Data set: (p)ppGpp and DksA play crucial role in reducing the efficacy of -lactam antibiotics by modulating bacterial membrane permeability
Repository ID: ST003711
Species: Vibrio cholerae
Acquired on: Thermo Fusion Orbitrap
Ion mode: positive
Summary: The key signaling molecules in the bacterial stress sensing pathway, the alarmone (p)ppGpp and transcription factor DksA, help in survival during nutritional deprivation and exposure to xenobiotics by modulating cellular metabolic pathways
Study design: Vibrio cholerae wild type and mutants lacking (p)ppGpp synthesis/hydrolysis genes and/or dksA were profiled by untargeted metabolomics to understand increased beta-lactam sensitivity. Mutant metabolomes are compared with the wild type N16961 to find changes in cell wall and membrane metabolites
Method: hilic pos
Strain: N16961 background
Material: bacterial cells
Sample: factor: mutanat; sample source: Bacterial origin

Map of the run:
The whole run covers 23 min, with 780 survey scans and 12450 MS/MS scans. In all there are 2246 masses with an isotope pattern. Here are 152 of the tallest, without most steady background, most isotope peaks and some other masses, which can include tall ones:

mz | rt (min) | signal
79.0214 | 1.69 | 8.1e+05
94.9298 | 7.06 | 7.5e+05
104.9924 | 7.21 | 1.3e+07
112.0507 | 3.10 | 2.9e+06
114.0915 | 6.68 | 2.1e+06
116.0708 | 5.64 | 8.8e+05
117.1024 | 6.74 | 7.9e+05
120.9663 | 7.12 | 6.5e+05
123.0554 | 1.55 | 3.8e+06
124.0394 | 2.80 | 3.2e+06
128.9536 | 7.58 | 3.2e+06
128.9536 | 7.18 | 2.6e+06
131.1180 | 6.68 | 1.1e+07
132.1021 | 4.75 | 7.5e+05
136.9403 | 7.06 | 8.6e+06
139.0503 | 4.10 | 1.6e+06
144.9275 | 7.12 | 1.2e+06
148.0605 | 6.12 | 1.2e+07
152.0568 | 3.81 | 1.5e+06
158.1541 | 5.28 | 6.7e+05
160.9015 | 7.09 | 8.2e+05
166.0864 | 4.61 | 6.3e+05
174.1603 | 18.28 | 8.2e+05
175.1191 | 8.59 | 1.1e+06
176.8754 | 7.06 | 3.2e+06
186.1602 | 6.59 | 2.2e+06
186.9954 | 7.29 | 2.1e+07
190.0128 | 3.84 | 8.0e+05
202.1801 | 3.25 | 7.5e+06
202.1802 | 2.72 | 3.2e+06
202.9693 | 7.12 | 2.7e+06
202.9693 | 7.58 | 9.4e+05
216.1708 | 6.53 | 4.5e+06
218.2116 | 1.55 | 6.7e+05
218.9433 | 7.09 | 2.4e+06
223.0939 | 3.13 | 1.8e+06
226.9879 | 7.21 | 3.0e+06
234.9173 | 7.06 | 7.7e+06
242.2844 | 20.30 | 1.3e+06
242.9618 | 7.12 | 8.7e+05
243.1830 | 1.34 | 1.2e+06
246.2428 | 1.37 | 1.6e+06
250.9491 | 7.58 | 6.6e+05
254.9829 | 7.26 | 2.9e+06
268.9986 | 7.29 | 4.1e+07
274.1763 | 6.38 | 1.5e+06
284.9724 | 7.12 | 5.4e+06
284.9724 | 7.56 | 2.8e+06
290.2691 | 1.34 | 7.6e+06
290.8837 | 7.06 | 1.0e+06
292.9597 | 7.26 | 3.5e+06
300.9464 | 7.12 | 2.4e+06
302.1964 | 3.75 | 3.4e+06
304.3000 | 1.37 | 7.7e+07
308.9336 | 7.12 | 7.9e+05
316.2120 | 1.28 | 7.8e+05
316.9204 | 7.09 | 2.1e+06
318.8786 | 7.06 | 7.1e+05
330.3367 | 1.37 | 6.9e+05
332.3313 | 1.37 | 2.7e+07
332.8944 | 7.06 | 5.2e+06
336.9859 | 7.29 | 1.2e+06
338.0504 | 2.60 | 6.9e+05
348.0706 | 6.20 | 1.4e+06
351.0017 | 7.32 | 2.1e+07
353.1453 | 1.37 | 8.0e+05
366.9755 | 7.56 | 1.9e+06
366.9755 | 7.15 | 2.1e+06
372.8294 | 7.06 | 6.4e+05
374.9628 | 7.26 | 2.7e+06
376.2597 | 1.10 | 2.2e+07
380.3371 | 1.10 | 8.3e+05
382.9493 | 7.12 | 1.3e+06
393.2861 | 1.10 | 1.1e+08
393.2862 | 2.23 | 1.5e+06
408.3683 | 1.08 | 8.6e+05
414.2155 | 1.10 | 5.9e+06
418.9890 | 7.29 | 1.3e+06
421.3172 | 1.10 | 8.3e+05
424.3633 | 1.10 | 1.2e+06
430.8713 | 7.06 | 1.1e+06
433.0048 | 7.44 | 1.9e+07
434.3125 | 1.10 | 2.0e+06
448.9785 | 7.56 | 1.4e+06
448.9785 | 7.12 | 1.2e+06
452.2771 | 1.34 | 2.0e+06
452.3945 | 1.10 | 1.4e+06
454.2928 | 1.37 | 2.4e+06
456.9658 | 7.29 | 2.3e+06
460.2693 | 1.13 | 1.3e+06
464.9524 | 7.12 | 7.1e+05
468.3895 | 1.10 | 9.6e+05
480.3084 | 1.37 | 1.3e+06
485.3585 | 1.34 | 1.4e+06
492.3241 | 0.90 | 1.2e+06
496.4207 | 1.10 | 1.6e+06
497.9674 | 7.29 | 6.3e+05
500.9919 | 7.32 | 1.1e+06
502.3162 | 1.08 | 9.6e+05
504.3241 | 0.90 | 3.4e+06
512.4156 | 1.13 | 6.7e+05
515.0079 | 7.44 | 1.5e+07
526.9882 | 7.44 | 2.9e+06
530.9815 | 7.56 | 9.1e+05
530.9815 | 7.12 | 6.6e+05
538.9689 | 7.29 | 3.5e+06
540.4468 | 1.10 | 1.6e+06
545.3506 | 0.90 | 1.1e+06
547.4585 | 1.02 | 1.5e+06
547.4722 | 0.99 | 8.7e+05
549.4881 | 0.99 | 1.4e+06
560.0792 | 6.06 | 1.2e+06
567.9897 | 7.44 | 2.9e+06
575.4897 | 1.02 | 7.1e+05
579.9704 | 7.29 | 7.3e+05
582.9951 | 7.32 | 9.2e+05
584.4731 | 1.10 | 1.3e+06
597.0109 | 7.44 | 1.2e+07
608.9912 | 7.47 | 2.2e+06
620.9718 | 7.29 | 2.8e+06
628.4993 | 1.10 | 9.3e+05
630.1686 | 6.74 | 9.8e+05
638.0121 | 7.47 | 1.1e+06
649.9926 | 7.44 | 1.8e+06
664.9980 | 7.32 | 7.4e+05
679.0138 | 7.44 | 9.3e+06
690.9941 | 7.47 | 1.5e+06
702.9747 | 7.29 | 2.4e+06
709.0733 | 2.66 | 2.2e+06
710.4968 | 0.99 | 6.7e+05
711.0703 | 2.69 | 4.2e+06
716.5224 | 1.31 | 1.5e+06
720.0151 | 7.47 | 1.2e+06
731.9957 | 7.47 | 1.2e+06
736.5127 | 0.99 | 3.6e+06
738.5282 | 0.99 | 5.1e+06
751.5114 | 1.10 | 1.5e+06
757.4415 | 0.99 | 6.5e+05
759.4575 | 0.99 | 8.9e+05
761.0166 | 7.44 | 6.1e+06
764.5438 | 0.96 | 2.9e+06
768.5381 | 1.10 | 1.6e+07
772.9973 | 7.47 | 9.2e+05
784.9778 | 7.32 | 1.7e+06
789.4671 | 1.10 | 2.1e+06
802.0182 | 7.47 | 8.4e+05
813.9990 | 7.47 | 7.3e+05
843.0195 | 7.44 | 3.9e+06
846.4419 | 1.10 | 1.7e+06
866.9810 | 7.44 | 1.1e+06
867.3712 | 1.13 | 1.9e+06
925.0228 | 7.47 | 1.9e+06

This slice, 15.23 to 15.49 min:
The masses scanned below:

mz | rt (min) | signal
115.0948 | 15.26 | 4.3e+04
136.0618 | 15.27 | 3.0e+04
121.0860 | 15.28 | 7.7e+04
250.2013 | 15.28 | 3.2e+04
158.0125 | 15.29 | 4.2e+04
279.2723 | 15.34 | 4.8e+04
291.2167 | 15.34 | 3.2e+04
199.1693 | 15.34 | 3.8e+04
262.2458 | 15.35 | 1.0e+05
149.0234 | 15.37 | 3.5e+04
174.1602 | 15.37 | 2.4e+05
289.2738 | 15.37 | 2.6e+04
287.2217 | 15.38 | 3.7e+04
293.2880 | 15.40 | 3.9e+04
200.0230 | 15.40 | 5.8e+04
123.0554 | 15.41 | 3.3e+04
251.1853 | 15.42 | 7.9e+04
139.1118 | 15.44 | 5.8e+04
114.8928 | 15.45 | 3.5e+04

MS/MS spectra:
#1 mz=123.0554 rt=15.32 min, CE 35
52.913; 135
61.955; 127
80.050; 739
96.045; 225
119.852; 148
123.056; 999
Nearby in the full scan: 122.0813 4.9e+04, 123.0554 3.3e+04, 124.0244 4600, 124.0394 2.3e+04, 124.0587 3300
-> [M+H]+ of C6H6N2O; a weak lead is Isonicotinamide, NC(=O)c1ccncc1 or something close to it. (p = 0.53).
Annotated peaks: m/z 123.056 C6H7N2O+ precursor; m/z 96.045 C5H6NO+; m/z 80.050 C5H6N+

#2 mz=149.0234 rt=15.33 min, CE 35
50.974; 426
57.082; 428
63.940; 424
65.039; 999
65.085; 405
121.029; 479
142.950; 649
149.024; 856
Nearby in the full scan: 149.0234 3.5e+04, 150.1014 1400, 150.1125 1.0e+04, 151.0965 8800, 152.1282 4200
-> The ion is C8H5O3+. May be an in-source fragment.

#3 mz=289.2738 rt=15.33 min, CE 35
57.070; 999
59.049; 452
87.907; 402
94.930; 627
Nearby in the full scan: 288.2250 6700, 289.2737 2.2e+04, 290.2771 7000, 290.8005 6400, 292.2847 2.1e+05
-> Ion formula probably C17H37O3+. (p = 0.56).
Annotated peaks: m/z 59.049 C3H7O+; m/z 57.070 C4H9+
Candidates for C17H36O3 [M+H]+, with the chance of each: CCCCCCCCCCCOCC(C)OCC(C)O (in silico) (5%); 1-[2-(2-methoxyethoxy)ethoxy]dodecane, CCCCCCCCCCCCOCCOCCOC (5%); CCCCCCCCCCCCOCCOCC(C)O (in silico) (3%); something else (87%)

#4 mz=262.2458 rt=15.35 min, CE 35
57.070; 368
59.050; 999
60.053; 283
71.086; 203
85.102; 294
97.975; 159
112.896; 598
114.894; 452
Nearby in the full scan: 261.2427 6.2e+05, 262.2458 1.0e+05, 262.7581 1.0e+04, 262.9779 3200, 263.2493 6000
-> C15H33O3+; most likely C15H32O3 as [M+H]+. No structure assigned. (p = 0.90) Class: Organooxygen compounds. What was isolated is the M+1 isotope of that ion.

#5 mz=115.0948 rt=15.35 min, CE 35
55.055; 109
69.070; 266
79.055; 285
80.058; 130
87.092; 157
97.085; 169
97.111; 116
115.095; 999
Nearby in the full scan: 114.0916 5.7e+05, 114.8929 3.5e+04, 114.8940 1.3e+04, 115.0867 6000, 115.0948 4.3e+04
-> The ion is C6H12NO+. What was isolated is the M+1 isotope of that ion. (p = 0.98) The spectrum may be mixed.

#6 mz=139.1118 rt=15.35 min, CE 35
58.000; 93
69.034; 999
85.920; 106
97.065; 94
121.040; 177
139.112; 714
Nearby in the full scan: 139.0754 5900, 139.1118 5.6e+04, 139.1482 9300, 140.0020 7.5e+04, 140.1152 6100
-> C9H15O+; most likely C9H14O as [M+H]+. No structure assigned. (p = 0.88).
Annotated peaks: m/z 139.112 C9H15O+ precursor; m/z 97.065 C6H9O+; m/z 69.034 C4H5O+
Candidates for C9H14O [M+H]+, with the chance of each: Isophorone, CC1=CC(=O)CC(C)(C)C1 (24%); Nona-2,5-dien-4-one, CC=CC(=O)C=CCCC (5%); 6-methylocta-2,5-dien-4-one, CC=CC(=O)C=C(C)CC (4%); something else (67%)

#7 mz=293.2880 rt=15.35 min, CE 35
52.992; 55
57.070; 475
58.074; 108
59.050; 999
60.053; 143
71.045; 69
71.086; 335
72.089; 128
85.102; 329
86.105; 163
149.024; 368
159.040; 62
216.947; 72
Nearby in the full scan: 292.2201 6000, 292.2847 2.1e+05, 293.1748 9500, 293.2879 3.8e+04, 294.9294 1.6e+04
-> C16H38NO3+; most likely C16H34O3 as [M+NH4]+. No structure assigned. What was isolated is the M+1 isotope of that ion. (p = 0.89)

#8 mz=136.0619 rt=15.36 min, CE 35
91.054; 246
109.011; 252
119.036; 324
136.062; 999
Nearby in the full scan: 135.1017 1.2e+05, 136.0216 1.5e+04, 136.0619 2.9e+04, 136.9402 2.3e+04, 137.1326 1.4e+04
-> The ion is C5H6N5+.

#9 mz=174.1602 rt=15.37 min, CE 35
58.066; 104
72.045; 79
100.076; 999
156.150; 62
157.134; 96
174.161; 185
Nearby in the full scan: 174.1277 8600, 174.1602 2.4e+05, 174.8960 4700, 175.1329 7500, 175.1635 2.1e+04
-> Tentatively N-[3-(3-aminopropylamino)propyl]acetamide, CC(=O)NCCCNCCCN (C8H19N3O, [M+H]+). (p = 0.52). Class: Carboxylic acids and derivatives.
Annotated peaks: m/z 174.161 C8H20N3O+ precursor; m/z 157.134 C8H17N2O+; m/z 156.150 C8H18N3+; m/z 100.076 C5H10NO+; m/z 72.045 C3H6NO+; m/z 58.066 C3H8N+
Candidates for C8H19N3O [M+H]+, with the chance of each: N-[3-(3-aminopropylamino)propyl]acetamide, CC(=O)NCCCNCCCN (52%); something else (48%)

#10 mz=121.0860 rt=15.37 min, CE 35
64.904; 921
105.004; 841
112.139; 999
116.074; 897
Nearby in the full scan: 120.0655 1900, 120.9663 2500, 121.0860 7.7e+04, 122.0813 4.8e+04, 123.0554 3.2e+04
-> Ion formula probably C5H13O3+. Some main peaks are unassigned, so the spectrum may be mixed.

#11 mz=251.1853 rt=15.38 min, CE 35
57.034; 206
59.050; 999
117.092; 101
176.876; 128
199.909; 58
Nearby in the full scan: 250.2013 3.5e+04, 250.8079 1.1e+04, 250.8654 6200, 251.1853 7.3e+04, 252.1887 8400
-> Tentatively Tetrapropylene glycol, CC(O)COC(C)COC(C)COC(C)CO (C12H26O5, [M+H]+). (p = 0.53). Class: Organooxygen compounds.
Annotated peaks: m/z 117.092 C6H13O2+; m/z 59.050 C3H7O+; m/z 57.034 C3H5O+
Candidates for C12H26O5 [M+H]+, with the chance of each: Tetrapropylene glycol, CC(O)COC(C)COC(C)COC(C)CO (53%); CC(O)COC(C)COCC(C)OCC(C)O (6%); 1-[2-[2-(2-hydroxypropoxy)propoxy]propoxy]propan-2-ol, CC(O)COCC(C)OCC(C)OCC(C)O (5%); CC(O)COCC(C)OC(C)COCC(C)O (5%); 3-[3-[3-(3-hydroxypropoxy)propoxy]propoxy]propan-1-ol, OCCCOCCCOCCCOCCCO (5%); something else (26%)

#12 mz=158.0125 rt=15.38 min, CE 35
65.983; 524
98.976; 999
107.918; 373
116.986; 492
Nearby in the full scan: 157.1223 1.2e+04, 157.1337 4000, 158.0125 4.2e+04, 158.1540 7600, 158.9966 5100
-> Likely inorganic or metal-containing ion. (p = 0.65)

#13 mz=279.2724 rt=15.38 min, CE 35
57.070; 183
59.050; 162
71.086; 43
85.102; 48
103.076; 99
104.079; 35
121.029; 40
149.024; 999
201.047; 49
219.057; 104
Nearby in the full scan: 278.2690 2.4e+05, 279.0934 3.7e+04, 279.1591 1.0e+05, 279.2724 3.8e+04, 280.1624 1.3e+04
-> The ion is C15H36NO3+. What was isolated is the M+1 isotope of that ion. The spectrum may be mixed.

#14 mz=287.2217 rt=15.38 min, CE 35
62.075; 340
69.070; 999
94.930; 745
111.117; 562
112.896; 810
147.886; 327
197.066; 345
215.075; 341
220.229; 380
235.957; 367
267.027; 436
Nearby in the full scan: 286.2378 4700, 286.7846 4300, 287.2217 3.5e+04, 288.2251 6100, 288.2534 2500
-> The ion is C16H31O4+. A better scan would help confirm this. Some main peaks are unassigned, so the spectrum may be mixed.

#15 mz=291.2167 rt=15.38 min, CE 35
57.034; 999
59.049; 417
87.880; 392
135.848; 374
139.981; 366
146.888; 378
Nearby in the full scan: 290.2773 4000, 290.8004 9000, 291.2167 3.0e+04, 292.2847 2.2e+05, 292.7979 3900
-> Ion formula probably C15H31O5+. Some main peaks are unassigned, so the spectrum may be mixed.

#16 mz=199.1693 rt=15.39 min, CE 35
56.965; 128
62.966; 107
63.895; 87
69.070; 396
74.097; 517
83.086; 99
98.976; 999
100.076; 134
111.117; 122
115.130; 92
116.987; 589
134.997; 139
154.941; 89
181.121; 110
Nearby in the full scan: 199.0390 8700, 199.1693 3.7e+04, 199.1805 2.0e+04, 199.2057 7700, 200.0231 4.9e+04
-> Ion formula probably C12H23O2+. Some main peaks are unassigned, so the spectrum may be mixed. The spectrum may be mixed.

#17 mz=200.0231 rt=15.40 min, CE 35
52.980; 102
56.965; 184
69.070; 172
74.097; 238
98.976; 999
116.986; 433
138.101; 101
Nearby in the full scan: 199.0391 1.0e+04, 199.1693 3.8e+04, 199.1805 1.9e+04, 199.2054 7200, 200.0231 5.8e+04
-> Likely inorganic or metal-containing ion. (p = 0.80)

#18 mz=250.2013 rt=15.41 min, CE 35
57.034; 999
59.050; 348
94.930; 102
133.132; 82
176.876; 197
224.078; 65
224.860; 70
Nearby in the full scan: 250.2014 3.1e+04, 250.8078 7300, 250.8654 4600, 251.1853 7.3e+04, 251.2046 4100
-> Ion formula probably C12H28NO4+. (p = 0.67).
Annotated peaks: m/z 59.050 C3H7O+; m/z 57.034 C3H5O+
Candidates for C12H24O4 [M+NH4]+, with the chance of each: C=CCOCC(C)OCC(C)OCC(C)O (31%); 2-[2-(2-prop-2-enoxypropoxy)propoxy]propan-1-ol, C=CCOC(C)COC(C)COC(C)CO (5%); something else (64%)

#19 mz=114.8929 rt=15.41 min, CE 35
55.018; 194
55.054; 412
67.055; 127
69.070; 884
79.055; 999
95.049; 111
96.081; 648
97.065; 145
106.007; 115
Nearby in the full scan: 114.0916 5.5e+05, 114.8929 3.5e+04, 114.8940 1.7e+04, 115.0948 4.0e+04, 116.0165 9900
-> No annotation. The spectrum may be mixed.

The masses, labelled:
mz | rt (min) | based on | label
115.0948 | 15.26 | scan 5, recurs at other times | perhaps an isotope peak of C6H12NO+ (perhaps background, or a peak's tail)
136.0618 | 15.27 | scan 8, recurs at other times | probably C5H6N5+ (perhaps background, or a peak's tail)
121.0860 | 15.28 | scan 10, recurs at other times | tentatively C5H13O3+ (the spectrum may be mixed) (perhaps background, or a peak's tail)
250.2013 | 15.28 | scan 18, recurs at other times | tentatively C12H28NO4+ (perhaps background, or a peak's tail)
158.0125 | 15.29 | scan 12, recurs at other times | probably an inorganic or metal-containing ion (perhaps background, or a peak's tail)
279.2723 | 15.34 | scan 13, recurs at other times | perhaps an isotope peak of C15H36NO3+ (perhaps background, or a peak's tail)
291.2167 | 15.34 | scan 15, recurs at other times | tentatively C15H31O5+ (the spectrum may be mixed) (perhaps background, or a peak's tail)
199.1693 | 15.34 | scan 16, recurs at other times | tentatively C12H23O2+ (the spectrum may be mixed) (perhaps background, or a peak's tail)
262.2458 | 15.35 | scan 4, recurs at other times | perhaps an isotope peak of C15H33O3+ (perhaps background, or a peak's tail)
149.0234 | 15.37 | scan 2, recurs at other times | probably C8H5O3+ (perhaps background, or a peak's tail)
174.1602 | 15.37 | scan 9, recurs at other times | tentatively N-[3-(3-aminopropylamino)propyl]acetamide, C8H19N3O [M+H]+ (perhaps background, or a peak's tail)
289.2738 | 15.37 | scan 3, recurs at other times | tentatively C17H37O3+ (perhaps background, or a peak's tail)
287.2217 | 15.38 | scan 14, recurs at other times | probably C16H31O4+ (the spectrum may be mixed) (perhaps background, or a peak's tail)
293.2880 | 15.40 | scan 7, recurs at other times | perhaps an isotope peak of C16H38NO3+ (perhaps background, or a peak's tail)
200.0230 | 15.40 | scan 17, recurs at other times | probably an inorganic or metal-containing ion (perhaps background, or a peak's tail)
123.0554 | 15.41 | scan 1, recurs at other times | tentatively Isonicotinamide or an isomer, C6H6N2O [M+H]+ (perhaps background, or a peak's tail)
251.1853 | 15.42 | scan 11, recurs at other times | tentatively Tetrapropylene glycol, C12H26O5 [M+H]+, usually a lab contaminant (perhaps background, or a peak's tail)
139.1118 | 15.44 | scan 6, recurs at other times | probably C9H14O [M+H]+ (perhaps background, or a peak's tail)
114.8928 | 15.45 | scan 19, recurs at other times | unknown (perhaps background, or a peak's tail)